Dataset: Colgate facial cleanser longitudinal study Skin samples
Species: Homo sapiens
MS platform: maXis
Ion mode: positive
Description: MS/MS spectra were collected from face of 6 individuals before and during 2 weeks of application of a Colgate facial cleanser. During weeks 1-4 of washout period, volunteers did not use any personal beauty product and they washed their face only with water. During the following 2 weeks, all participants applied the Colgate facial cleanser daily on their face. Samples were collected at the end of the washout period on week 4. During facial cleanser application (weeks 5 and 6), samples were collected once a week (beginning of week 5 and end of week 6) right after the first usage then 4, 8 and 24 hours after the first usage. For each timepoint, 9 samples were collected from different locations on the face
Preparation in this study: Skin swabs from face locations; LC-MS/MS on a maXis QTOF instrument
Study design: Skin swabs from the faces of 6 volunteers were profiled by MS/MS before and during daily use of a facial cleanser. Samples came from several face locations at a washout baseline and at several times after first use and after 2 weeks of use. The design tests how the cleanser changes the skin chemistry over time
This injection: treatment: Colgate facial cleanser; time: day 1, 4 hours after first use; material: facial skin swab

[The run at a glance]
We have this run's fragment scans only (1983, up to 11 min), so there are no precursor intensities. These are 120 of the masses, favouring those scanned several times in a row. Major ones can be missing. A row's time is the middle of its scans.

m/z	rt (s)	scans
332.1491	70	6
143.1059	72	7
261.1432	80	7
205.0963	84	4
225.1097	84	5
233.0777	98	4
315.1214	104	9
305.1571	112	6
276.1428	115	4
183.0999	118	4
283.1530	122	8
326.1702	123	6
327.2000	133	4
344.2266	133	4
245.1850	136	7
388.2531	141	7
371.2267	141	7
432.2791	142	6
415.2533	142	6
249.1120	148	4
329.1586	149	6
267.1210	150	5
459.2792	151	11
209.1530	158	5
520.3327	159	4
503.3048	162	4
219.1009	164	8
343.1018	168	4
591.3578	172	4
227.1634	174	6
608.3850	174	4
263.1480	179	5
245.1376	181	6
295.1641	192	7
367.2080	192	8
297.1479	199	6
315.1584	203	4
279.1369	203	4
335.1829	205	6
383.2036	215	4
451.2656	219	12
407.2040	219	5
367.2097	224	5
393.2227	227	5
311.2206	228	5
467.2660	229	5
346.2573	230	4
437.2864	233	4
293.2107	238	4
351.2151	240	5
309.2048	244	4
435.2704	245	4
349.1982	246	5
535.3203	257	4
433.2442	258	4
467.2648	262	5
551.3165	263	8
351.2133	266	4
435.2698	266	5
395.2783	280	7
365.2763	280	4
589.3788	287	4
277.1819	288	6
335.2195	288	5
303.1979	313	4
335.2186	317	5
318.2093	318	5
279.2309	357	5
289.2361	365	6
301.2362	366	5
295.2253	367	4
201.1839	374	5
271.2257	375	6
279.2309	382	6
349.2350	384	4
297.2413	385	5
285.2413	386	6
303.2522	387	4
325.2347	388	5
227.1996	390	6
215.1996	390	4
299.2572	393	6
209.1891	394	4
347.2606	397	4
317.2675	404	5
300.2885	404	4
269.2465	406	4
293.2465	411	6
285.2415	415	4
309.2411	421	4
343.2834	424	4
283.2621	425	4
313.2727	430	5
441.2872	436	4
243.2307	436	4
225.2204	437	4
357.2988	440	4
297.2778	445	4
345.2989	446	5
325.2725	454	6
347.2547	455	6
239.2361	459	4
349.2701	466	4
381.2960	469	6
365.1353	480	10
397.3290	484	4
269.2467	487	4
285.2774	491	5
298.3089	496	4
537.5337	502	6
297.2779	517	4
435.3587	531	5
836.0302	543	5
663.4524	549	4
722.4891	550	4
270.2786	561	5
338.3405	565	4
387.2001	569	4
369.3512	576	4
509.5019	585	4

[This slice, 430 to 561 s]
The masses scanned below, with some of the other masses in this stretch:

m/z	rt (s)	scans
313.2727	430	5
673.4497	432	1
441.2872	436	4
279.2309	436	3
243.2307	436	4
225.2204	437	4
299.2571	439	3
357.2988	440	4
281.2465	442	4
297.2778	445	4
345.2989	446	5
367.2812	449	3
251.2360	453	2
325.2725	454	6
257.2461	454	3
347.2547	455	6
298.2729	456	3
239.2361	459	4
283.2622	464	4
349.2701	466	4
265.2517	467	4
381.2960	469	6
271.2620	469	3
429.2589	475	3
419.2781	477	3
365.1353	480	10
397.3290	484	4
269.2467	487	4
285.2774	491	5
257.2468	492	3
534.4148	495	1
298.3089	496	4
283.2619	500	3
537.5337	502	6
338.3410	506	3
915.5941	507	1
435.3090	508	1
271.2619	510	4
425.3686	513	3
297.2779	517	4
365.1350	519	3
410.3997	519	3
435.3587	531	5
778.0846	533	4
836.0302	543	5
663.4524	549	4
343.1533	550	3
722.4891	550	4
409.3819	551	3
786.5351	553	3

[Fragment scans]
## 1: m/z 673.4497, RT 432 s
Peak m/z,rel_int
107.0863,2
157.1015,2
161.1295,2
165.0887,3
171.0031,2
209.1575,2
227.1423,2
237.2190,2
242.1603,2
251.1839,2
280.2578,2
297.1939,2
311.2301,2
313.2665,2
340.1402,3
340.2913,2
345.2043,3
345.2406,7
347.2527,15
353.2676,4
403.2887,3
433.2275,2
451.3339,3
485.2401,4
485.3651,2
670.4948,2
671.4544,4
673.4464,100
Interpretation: Small ions: 157.1015 C12H13+, 107.0863 C8H11+.

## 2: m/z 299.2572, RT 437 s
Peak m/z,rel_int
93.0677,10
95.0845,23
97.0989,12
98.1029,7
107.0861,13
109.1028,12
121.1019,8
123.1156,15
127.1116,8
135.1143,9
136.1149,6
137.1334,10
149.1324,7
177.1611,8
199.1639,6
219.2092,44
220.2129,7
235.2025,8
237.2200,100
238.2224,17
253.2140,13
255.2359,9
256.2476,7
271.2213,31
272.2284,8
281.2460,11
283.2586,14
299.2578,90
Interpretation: The ion is C18H35O3+.
Peak assignments:
299.2578 precursor
281.2460 C18H33O2+
253.2140 C16H29O2+
237.2200 C16H29O+
219.2092 C16H27+
149.1324 C11H17+
137.1334 C10H17+
127.1116 C8H15O+
123.1156 C9H15+
121.1019 C9H13+
107.0861 C8H11+
95.0845 C7H11+

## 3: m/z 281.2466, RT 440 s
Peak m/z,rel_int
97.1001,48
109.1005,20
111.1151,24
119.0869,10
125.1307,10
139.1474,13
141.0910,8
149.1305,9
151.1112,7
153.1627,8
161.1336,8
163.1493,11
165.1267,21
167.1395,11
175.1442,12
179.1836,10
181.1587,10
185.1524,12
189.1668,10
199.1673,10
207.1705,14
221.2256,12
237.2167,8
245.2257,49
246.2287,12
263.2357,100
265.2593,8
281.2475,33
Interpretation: The ion is C18H33O2+. Class: Fatty Acyls.
Peak assignments:
281.2475 precursor
263.2357 C18H31O+
245.2257 C18H29+
221.2256 C16H29+
199.1673 C12H23O2+
185.1524 C11H21O2+
181.1587 C12H21O+
165.1267 C11H17O+
153.1627 C11H21+
151.1112 C10H15O+
141.0910 C8H13O2+
139.1474 C10H19+
109.1005 C8H13+
97.1001 C7H13+

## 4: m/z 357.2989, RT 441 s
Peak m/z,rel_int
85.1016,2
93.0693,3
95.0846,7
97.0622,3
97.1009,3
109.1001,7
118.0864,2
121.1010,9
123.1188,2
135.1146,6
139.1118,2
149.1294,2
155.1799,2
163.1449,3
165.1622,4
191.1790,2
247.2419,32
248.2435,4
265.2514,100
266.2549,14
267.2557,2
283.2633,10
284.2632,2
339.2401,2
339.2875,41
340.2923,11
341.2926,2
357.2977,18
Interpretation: Level 3: C21H40O4 | [M+H]+ | MG 18:1 or isomer. (monoacylglycerol).
Peak assignments:
357.2977 precursor
339.2875 C21H39O3+
283.2633 C18H35O2+
265.2514 C18H33O+
247.2419 C18H31+
191.1790 C14H23+
165.1622 C12H21+
139.1118 C9H15O+
121.1010 C9H13+
109.1001 C8H13+
97.1009 C7H13+
95.0846 C7H11+
93.0693 C7H9+
85.1016 C6H13+

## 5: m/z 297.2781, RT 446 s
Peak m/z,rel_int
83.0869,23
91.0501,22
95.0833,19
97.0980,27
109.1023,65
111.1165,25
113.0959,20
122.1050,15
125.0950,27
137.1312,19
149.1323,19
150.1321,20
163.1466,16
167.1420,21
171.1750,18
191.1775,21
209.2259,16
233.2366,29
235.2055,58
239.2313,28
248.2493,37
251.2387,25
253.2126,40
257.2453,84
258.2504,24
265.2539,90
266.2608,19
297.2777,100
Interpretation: The ion is C19H37O2+.
Peak assignments:
297.2777 precursor
265.2539 C18H33O+
257.2453 C16H33O2+
235.2055 C16H27O+
209.2259 C15H29+
171.1750 C11H23O+
167.1420 C11H19O+
163.1466 C12H19+
149.1323 C11H17+
137.1312 C10H17+
125.0950 C8H13O+
113.0959 C7H13O+
111.1165 C8H15+
109.1023 C8H13+

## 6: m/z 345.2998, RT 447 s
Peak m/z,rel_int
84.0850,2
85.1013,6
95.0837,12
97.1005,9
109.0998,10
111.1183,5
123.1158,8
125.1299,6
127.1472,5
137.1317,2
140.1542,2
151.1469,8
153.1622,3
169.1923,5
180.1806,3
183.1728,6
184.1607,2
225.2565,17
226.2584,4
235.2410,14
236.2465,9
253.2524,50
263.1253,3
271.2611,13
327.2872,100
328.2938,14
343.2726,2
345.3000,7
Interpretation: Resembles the [M+H]+ spectrum of Ceratodictyol (CCCCCCCCCCC(O)C=CCCCOCC(O)CO, m/z 331.2843); the precursor differs by +CH2. Likely C20H40O4, observed as [M+H]+. The scaffold is a hypothesis.
Peak assignments:
345.3000 precursor
327.2872 C20H39O3+
271.2611 C17H35O2+
253.2524 C17H33O+
235.2410 C17H31+
151.1469 C11H19+
137.1317 C10H17+
123.1158 C9H15+
109.0998 C8H13+
97.1005 C7H13+
85.1013 C6H13+

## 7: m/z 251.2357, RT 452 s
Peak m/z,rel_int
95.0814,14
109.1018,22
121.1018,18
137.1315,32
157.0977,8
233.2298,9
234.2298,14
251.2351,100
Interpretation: The ion is C17H31O+.
Peak assignments:
251.2351 precursor
137.1315 C10H17+
121.1018 C9H13+
109.1018 C8H13+
Candidates for C17H30O [M+H]+, with the chance of each:
0.20 CC1CCCC(C2CC3CC2C(C)C3(C)C)C1O
0.08 CC1CCCCC1(O)C1CC2CCC1(C)C2(C)C
0.06 CC1CCCC(C2CC3CCC2(C)C3(C)C)C1O
0.04 CC1CC(C2CC3CCC2(C)C3(C)C)CCC1O
0.62 other

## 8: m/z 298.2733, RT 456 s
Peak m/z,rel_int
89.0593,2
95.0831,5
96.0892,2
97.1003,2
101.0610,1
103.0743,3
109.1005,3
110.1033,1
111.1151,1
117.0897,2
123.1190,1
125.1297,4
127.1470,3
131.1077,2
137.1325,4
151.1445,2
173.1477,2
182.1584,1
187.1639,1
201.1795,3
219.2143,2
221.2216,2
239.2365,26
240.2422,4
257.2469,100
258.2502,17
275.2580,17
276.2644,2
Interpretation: The ion is C18H36NO2+.
Peak assignments:
257.2469 C16H33O2+
239.2365 C16H31O+

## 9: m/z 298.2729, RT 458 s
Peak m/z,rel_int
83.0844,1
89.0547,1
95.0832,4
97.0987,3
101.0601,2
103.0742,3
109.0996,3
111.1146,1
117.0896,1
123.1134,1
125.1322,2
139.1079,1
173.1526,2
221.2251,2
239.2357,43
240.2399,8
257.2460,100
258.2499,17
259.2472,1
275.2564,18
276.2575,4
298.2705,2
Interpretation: The ion is C18H36NO2+.
Peak assignments:
298.2705 precursor
257.2460 C16H33O2+
239.2357 C16H31O+

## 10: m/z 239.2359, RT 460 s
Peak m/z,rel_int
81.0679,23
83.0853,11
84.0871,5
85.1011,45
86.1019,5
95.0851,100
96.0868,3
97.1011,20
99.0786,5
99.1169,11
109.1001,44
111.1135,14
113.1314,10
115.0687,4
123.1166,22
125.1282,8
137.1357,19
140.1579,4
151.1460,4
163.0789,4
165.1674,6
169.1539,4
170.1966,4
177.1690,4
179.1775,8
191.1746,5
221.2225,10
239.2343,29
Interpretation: The ion is C16H31O+. Class: Fatty Acyls.
Peak assignments:
239.2343 precursor
123.1166 C9H15+
113.1314 C8H17+
109.1001 C8H13+
99.1169 C7H15+
97.1011 C7H13+
95.0851 C7H11+
85.1011 C6H13+
83.0853 C6H11+

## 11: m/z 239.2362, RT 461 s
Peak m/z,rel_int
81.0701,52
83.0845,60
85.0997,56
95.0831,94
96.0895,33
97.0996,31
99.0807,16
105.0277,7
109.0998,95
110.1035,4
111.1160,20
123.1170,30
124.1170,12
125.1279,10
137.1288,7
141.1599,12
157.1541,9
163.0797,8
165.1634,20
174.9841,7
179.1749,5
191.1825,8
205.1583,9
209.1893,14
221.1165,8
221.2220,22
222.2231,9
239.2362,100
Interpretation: The ion is C16H31O+. Class: Fatty Acyls.
Peak assignments:
239.2362 precursor
209.1893 C14H25O+
165.1634 C12H21+
123.1170 C9H15+
111.1160 C8H15+
109.0998 C8H13+
99.0807 C6H11O+
85.0997 C6H13+
83.0845 C6H11+
81.0701 C6H9+

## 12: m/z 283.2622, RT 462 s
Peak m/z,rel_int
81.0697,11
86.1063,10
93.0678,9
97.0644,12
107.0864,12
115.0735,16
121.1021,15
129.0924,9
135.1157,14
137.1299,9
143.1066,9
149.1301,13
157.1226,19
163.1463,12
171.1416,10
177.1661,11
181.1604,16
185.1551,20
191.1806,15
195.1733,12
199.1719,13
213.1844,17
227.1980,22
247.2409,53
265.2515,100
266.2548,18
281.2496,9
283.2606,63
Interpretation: The ion is C18H35O2+.
Peak assignments:
283.2606 precursor
265.2515 C18H33O+
247.2409 C18H31+
213.1844 C13H25O2+
195.1733 C13H23O+
157.1226 C9H17O2+
143.1066 C8H15O2+
135.1157 C10H15+
121.1021 C9H13+
107.0864 C8H11+
97.0644 C6H9O+
81.0697 C6H9+

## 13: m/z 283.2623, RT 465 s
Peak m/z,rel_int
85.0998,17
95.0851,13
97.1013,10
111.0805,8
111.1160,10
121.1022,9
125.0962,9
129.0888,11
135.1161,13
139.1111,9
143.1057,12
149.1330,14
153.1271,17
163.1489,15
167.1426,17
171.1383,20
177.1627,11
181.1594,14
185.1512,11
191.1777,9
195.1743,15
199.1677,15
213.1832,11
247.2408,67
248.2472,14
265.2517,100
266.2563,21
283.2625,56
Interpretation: The ion is C18H35O2+.
Peak assignments:
283.2625 precursor
265.2517 C18H33O+
247.2408 C18H31+
213.1832 C13H25O2+
199.1677 C12H23O2+
195.1743 C13H23O+
181.1594 C12H21O+
171.1383 C10H19O2+
167.1426 C11H19O+
153.1271 C10H17O+
149.1330 C11H17+
143.1057 C8H15O2+
139.1111 C9H15O+
135.1161 C10H15+
125.0962 C8H13O+
121.1022 C9H13+
111.1160 C8H15+
111.0805 C7H11O+
97.1013 C7H13+
95.0851 C7H11+
85.0998 C6H13+

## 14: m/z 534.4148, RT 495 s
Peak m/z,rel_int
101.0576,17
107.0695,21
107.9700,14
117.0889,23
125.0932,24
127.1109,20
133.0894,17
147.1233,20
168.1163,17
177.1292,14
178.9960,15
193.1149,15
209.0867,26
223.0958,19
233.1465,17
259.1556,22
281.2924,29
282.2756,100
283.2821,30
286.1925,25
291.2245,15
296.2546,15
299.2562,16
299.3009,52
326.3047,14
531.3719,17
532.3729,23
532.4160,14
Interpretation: Small ions: 147.1233 C5H15N4O+, 107.0695 C4H11O3+.

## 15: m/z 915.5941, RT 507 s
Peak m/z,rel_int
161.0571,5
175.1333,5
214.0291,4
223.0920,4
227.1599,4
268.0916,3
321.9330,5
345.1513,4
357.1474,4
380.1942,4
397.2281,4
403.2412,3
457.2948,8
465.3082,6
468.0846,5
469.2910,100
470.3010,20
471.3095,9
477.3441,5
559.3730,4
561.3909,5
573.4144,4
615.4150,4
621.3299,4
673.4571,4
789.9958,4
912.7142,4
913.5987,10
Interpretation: C54H84NaO10+; most likely C27H42O5 as [2M+Na]+. No structure assigned. Class: Benzene and substituted derivatives. Another ion of the same compound would help confirm this.
Peak assignments:
477.3441 C25H49O8+
175.1333 C9H19O3+
161.0571 C8H10NaO2+

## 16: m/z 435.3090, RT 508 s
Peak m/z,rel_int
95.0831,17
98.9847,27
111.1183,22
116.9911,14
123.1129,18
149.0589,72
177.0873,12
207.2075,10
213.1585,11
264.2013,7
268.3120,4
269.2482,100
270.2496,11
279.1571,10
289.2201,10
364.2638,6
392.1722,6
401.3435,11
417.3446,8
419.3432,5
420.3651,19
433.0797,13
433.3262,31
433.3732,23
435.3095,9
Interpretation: The ion is C26H43O5+. This scan alone may not settle the call.

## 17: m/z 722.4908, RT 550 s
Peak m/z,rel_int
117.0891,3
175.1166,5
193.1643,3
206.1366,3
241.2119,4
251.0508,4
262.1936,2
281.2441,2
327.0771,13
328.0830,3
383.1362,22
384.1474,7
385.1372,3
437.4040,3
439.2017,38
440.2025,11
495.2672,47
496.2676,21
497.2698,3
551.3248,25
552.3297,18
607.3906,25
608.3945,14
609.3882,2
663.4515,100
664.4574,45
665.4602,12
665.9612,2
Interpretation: Best ion formula, uncertain: C44H69NO5P+.
Peak assignments:
663.4515 C42H64O4P+
607.3906 C38H56O4P+
551.3248 C34H48O4P+
495.2672 C30H40O4P+
439.2017 C26H32O4P+
327.0771 C18H16O4P+

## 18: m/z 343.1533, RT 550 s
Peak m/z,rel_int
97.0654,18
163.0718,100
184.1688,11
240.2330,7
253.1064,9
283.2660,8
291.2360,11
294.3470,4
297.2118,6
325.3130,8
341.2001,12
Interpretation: Best ion formula, uncertain: C20H23O5+. Some main peaks are unassigned, so the spectrum may be mixed.

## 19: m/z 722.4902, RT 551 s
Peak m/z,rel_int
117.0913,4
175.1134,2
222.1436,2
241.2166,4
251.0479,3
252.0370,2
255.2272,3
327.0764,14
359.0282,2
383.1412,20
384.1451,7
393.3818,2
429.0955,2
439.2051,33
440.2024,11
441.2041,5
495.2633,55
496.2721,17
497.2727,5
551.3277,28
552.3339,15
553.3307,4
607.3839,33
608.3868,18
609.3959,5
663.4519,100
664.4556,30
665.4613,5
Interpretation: Best ion formula, uncertain: C44H69NO5P+.
Peak assignments:
663.4519 C42H64O4P+
608.3868 C37H55NO4P+
551.3277 C34H48O4P+
495.2633 C30H40O4P+
439.2051 C26H32O4P+
327.0764 C18H16O4P+
241.2166 C15H29O2+

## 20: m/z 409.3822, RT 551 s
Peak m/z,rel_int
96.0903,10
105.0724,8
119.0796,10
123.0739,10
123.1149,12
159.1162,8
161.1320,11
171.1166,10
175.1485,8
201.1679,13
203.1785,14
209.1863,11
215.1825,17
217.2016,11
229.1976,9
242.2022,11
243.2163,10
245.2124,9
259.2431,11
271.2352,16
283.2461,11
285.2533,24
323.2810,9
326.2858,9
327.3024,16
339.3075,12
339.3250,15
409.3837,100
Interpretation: Best ion formula, uncertain: C30H49+. This scan alone may not settle the call.

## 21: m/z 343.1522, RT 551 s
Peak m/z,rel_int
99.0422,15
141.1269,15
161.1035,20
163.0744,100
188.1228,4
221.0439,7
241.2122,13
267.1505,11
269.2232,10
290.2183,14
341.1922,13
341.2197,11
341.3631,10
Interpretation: [M+H]+ of C20H22O5; best candidate, uncertain: Di(propylene glycol) dibenzoate, CC(COCC(C)OC(=O)c1ccccc1)OC(=O)c1ccccc1. Class: Benzene and substituted derivatives. This scan alone may not settle the call.
Peak assignments:
221.0439 C11H9O5+
163.0744 C10H11O2+
141.1269 C9H17O+
Candidates for C20H22O5 [M+H]+, with the chance of each:
0.57 Di(propylene glycol) dibenzoate, CC(COCC(C)OC(=O)c1ccccc1)OC(=O)c1ccccc1
0.10 2-(2-benzoyloxypropoxy)propyl benzoate, CC(COC(=O)c1ccccc1)OCC(C)OC(=O)c1ccccc1
0.09 3-(3-benzoyloxypropoxy)propyl benzoate, O=C(OCCCOCCCOC(=O)c1ccccc1)c1ccccc1
0.08 2-(1-benzoyloxypropan-2-yloxy)propyl benzoate, CC(COC(=O)c1ccccc1)OC(C)COC(=O)c1ccccc1
0.16 other

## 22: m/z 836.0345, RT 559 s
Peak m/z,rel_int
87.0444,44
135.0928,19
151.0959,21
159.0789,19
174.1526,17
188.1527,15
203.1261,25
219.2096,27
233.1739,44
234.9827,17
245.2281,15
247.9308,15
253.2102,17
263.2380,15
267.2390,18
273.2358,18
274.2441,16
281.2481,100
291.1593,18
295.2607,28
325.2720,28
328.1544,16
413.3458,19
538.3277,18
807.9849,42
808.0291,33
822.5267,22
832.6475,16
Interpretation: Small ions: 87.0444 C4H7O2+.

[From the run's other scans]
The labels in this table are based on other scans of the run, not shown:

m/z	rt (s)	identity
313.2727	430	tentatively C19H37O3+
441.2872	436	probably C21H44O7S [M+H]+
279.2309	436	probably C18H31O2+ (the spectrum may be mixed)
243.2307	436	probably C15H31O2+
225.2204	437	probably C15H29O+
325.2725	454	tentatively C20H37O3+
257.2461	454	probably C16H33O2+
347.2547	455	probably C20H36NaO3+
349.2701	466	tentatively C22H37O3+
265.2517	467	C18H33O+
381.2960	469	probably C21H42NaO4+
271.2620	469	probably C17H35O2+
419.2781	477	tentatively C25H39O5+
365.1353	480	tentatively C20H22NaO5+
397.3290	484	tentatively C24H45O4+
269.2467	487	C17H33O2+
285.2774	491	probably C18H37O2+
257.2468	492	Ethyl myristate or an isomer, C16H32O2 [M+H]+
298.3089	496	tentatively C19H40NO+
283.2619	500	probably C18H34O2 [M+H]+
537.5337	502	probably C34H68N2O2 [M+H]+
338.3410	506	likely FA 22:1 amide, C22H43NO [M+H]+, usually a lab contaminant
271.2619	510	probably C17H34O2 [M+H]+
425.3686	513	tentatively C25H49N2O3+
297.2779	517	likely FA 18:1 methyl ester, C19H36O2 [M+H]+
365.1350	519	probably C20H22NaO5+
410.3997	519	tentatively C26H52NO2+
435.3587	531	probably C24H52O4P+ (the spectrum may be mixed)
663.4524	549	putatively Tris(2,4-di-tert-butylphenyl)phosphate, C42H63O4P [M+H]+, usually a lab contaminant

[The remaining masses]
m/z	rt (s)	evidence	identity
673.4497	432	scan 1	unknown
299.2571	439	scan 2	C18H35O3+
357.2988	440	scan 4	tentatively MG 18:1 or an isomer, C21H40O4 [M+H]+
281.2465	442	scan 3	C18H33O2+
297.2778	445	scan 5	C19H37O2+
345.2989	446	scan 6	probably C20H40O4 [M+H]+
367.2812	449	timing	probably [M+Na]+ of the molecule that gives 345.2989 (C20H40O4)
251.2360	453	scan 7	C17H31O+
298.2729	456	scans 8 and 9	C18H36NO2+
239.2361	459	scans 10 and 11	C16H31O+
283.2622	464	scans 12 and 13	C18H35O2+
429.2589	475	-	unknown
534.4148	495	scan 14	unknown
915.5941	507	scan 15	probably C27H42O5 [2M+Na]+
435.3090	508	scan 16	probably C26H43O5+
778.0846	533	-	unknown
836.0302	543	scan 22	unknown
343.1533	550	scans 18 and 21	tentatively Di(propylene glycol) dibenzoate, C20H22O5 [M+H]+, usually a lab contaminant
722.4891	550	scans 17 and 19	tentatively C44H69NO5P+
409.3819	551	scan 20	tentatively C30H49+
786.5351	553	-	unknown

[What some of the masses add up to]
- At 446 s, 2 masses probably come from one molecule, C20H40O4: 345.2989 [M+H]+ and 367.2812 [M+Na]+.